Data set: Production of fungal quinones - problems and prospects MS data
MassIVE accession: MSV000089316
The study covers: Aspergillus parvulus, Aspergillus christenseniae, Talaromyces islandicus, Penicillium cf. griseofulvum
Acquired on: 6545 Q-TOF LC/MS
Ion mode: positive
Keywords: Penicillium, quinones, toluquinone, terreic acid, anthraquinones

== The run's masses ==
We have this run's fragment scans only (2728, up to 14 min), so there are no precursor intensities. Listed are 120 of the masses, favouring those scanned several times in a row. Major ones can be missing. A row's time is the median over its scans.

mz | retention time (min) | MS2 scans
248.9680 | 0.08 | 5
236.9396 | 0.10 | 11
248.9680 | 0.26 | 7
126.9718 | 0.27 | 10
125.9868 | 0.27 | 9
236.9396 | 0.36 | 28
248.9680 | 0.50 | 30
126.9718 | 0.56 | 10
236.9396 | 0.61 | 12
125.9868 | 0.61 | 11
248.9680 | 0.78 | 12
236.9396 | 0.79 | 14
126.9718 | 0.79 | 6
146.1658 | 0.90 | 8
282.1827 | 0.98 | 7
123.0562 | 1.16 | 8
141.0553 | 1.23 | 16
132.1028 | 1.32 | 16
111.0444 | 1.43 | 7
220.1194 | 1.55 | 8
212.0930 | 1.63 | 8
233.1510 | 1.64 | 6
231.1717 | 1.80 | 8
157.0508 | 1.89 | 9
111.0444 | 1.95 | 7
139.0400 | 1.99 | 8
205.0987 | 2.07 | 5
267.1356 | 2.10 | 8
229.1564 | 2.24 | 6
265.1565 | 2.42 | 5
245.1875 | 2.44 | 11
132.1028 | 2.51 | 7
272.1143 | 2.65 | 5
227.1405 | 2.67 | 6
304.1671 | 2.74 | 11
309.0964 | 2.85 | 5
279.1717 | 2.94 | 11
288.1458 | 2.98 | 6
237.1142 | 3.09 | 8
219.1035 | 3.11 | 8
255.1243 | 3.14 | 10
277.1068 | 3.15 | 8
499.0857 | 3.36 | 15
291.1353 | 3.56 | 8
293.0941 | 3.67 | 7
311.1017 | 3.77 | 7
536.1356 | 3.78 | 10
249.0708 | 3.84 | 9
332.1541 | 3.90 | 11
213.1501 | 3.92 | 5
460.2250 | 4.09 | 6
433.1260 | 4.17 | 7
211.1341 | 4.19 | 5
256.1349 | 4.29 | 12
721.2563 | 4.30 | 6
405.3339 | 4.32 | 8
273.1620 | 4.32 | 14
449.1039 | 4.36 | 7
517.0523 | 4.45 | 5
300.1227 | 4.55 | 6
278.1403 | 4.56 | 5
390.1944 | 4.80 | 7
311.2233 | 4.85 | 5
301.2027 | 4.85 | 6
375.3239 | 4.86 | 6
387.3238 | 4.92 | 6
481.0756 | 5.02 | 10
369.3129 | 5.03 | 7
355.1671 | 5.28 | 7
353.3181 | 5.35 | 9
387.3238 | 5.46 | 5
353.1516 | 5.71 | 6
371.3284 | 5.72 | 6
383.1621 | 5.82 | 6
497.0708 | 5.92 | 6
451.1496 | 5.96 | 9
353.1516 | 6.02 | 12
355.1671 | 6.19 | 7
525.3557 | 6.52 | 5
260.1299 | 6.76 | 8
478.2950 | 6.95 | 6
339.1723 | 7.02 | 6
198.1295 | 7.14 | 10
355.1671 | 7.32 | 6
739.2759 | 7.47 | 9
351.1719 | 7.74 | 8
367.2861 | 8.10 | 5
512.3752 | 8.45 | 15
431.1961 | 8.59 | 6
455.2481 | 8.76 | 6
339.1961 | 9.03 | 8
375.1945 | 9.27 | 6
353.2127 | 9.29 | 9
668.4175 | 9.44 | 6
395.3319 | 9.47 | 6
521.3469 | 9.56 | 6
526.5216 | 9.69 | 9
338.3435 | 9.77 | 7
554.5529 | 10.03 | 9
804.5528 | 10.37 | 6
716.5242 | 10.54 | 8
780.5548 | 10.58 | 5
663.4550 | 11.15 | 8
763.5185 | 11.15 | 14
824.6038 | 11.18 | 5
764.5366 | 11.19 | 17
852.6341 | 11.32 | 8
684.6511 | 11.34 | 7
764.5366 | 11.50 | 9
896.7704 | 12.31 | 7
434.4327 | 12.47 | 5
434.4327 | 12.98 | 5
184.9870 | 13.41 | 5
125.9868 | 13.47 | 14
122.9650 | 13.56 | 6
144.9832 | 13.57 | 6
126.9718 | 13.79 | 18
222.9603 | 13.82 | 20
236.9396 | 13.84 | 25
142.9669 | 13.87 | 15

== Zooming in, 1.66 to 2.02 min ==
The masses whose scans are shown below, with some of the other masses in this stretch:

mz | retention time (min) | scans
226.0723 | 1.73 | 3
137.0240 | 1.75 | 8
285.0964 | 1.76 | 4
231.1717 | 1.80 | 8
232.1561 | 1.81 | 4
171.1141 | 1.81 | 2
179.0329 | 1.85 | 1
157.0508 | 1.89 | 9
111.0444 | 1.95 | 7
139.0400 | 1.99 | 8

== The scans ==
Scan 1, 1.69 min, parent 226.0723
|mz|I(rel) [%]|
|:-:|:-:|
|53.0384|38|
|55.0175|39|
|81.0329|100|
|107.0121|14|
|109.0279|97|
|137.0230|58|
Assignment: Composition C10H12NO5+; not identified further. Confidence 0.99.
Peaks: 53.0384: C4H5+; 55.0175: C3H3O+; 81.0329: C5H5O+; 109.0279: C6H5O2+; 137.0230: C7H5O3+

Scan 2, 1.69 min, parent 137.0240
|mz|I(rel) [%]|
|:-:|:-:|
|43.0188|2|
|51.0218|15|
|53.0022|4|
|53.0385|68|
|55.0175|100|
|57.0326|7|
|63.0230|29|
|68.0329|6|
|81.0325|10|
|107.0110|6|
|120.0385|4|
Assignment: Composition C7H5O3+; not identified further. May be an in-source fragment. Confidence 1.00.
Peaks: 51.0218: C4H3+; 53.0022: C3HO+; 53.0385: C4H5+; 55.0175: C3H3O+; 63.0230: C5H3+; 81.0325: C5H5O+

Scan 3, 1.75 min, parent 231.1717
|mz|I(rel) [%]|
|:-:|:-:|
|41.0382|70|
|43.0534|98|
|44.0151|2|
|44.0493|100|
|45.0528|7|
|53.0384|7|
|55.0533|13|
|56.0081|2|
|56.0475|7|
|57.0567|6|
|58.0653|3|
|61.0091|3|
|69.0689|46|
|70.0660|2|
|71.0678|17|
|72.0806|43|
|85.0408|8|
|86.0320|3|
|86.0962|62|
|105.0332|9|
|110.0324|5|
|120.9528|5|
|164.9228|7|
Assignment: Ion C11H23N2O3+, likely [M+H]+ of C11H22N2O3; structure open. Confidence 0.97.
Peaks: 41.0382: C3H5+; 43.0534: C3H7+; 44.0493: C2H6N+; 53.0384: C4H5+; 55.0533: C4H7+; 69.0689: C5H9+; 72.0806: C4H10N+; 86.0962: C5H12N+; 105.0332: C7H5O+
Chance of each structure for C11H22N2O3 [M+H]+: Leucylvaline, CC(C)CC(N)C(=O)NC(C(=O)O)C(C)C: 0.22; Valylleucine, CC(C)CC(NC(=O)C(N)C(C)C)C(=O)O: 0.04; other: 0.74

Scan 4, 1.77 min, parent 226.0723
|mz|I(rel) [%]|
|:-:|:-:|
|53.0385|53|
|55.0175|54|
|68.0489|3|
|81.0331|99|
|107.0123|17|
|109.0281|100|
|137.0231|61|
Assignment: Composition C10H12NO5+; not identified further. Confidence 0.99.
Peaks: 53.0385: C4H5+; 55.0175: C3H3O+; 81.0331: C5H5O+; 109.0281: C6H5O2+; 137.0231: C7H5O3+

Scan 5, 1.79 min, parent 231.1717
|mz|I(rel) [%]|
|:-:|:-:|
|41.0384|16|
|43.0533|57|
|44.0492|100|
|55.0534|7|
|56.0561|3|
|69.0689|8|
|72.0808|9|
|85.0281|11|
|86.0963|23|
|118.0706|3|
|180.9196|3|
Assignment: Ion C11H23N2O3+, likely [M+H]+ of C11H22N2O3; structure open. Confidence 0.99.
Peaks: 41.0384: C3H5+; 43.0533: C3H7+; 44.0492: C2H6N+; 55.0534: C4H7+; 69.0689: C5H9+; 72.0808: C4H10N+; 85.0281: C4H5O2+; 86.0963: C5H12N+
Chance of each structure for C11H22N2O3 [M+H]+: Leucylvaline, CC(C)CC(N)C(=O)NC(C(=O)O)C(C)C: 0.22; Valylleucine, CC(C)CC(NC(=O)C(N)C(C)C)C(=O)O: 0.04; other: 0.74

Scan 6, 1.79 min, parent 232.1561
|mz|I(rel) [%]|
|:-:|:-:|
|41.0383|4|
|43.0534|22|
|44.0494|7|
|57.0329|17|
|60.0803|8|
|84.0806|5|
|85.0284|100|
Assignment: Composition C11H22NO4+; not identified further. Confidence 1.00. Likely class: Fatty Acyls.
Peaks: 43.0534: C3H7+; 44.0494: C2H6N+; 57.0329: C3H5O+; 60.0803: C3H10N+; 84.0806: C5H10N+; 85.0284: C4H5O2+

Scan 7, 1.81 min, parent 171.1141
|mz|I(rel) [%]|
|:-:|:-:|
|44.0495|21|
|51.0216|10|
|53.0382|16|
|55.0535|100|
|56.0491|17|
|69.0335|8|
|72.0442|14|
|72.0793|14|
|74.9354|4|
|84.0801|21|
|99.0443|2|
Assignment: Ion C8H15N2O2+, likely [M+H]+ of C8H14N2O2; structure open. Confidence 0.97.
Peaks: 44.0495: C2H6N+; 53.0382: C4H5+; 55.0535: C4H7+; 56.0491: C3H6N+; 69.0335: C4H5O+; 72.0442: C3H6NO+; 84.0801: C5H10N+
Chance of each structure for C8H14N2O2 [M+H]+: 2-methyl-5-propan-2-yl-2,5-dihydropyrazine-3,6-diol, CC1N=C(O)C(C(C)C)N=C1O: 0.27; other: 0.73

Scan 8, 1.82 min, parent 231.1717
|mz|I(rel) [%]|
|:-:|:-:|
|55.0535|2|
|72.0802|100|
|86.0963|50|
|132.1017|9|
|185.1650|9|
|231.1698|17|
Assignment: [M+H]+, C11H22N2O3, CCC(C)C(NC(=O)C(N)C(C)C)C(=O)O, ValylIsoleucine [level 2] A positional isomer or stereoisomer could give the same spectrum.
Peaks: 55.0535: C4H7+; 72.0802: C4H10N+; 86.0963: C5H12N+; 132.1017: C6H14NO2+; 185.1650: C10H21N2O+; 231.1698: precursor

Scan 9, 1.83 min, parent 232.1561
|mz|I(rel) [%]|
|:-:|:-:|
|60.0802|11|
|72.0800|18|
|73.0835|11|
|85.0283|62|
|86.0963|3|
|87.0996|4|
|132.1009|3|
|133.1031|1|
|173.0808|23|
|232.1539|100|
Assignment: Lipid: CAR 4:0 (C11H21NO4, [M+H]+).
Peaks: 60.0802: C3H10N+; 72.0800: C4H10N+; 85.0283: C4H5O2+; 86.0963: C5H12N+; 132.1009: C6H14NO2+; 173.0808: C8H13O4+; 232.1539: precursor

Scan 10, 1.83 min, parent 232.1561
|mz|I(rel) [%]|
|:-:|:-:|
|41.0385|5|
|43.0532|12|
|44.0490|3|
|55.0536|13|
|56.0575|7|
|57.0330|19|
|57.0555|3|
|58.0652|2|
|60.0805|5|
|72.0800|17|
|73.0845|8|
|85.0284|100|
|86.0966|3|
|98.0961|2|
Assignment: Composition C11H22NO4+; not identified further. Confidence 1.00.
Peaks: 41.0385: C3H5+; 43.0532: C3H7+; 55.0536: C4H7+; 57.0330: C3H5O+; 60.0805: C3H10N+; 72.0800: C4H10N+; 85.0284: C4H5O2+

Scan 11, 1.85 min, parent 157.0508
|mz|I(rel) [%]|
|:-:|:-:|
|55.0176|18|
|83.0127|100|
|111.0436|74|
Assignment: Ion C7H9O4+, likely [M+H]+ of C7H8O4; structure open. Confidence 0.96.
Peaks: 55.0176: C3H3O+; 83.0127: C4H3O2+; 111.0436: C6H7O2+
Chance of each structure for C7H8O4 [M+H]+: Deoxypatulinic acid, O=C(O)CC1=COCCC1=O: 0.08; 4,7-dioxohept-5-enoic acid, O=CC=CC(=O)CCC(=O)O: 0.05; other: 0.87

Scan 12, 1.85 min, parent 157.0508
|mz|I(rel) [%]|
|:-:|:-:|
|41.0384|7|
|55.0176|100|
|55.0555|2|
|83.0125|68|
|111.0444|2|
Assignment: Ion C7H9O4+, likely [M+H]+ of C7H8O4; structure open. Confidence 0.89.
Peaks: 41.0384: C3H5+; 55.0176: C3H3O+; 83.0125: C4H3O2+

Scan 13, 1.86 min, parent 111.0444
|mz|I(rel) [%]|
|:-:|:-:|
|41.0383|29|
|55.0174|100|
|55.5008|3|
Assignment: Best ion formula, uncertain: C6H7O2+. Confidence 0.73.
Peaks: 41.0383: C3H5+; 55.0174: C3H3O+

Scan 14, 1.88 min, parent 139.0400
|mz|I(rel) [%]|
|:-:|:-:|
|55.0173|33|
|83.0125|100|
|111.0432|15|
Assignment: Composition C7H7O3+; not identified further. Confidence 0.99.
Peaks: 55.0173: C3H3O+; 83.0125: C4H3O2+; 111.0432: C6H7O2+
Chance of each structure for C7H8O4 [M+H-H2O]+: 4,7-dioxohept-5-enoic acid, O=CC=CC(=O)CCC(=O)O: 0.16; Deoxypatulinic acid, O=C(O)CC1=COCCC1=O: 0.04; other: 0.80

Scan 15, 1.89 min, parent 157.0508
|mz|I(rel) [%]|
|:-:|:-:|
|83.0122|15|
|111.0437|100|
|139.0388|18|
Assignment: Ion C7H9O4+, likely [M+H]+ of C7H8O4; structure open. Confidence 0.99.
Peaks: 83.0122: C4H3O2+; 111.0437: C6H7O2+; 139.0388: C7H7O3+
Chance of each structure for C7H8O4 [M+H]+: Deoxypatulinic acid, O=C(O)CC1=COCCC1=O: 0.24; 4,7-dioxohept-5-enoic acid, O=CC=CC(=O)CCC(=O)O: 0.07; other: 0.69

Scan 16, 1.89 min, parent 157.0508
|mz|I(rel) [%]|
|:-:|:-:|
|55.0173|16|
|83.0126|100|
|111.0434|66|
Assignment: Ion C7H9O4+, likely [M+H]+ of C7H8O4; structure open. Confidence 0.96.
Peaks: 55.0173: C3H3O+; 83.0126: C4H3O2+; 111.0434: C6H7O2+
Chance of each structure for C7H8O4 [M+H]+: Deoxypatulinic acid, O=C(O)CC1=COCCC1=O: 0.08; 4,7-dioxohept-5-enoic acid, O=CC=CC(=O)CCC(=O)O: 0.05; other: 0.87

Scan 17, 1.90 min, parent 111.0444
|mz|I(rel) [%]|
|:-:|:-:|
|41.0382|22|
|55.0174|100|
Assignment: Best ion formula, uncertain: C6H7O2+. Confidence 0.73.
Peaks: 41.0382: C3H5+; 55.0174: C3H3O+

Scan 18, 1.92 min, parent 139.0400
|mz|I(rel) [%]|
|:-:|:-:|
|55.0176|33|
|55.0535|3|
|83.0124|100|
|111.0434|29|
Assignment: Composition C7H7O3+; not identified further. Confidence 0.99.
Peaks: 55.0176: C3H3O+; 83.0124: C4H3O2+; 111.0434: C6H7O2+

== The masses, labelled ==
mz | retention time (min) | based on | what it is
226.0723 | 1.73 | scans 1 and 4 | C10H12NO5+
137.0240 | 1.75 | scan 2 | C7H5O3+
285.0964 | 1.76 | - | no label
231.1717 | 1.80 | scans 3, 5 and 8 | putatively ValylIsoleucine or an isomer, C11H22N2O3 [M+H]+
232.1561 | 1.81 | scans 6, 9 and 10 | CAR 4:0, C11H21NO4 [M+H]+
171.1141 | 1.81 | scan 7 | probably C8H14N2O2 [M+H]+
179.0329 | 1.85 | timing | probably [M+Na]+ of the molecule that gives 157.0508 (C7H8O4)
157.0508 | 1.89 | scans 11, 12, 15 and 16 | probably C7H8O4 [M+H]+
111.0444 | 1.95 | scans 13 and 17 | tentatively C6H7O2+
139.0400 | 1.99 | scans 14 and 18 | C7H7O3+

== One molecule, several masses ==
- At 1.89 min, 2 masses probably come from one molecule, C7H8O4: 157.0508 [M+H]+ and 179.0329 [M+Na]+.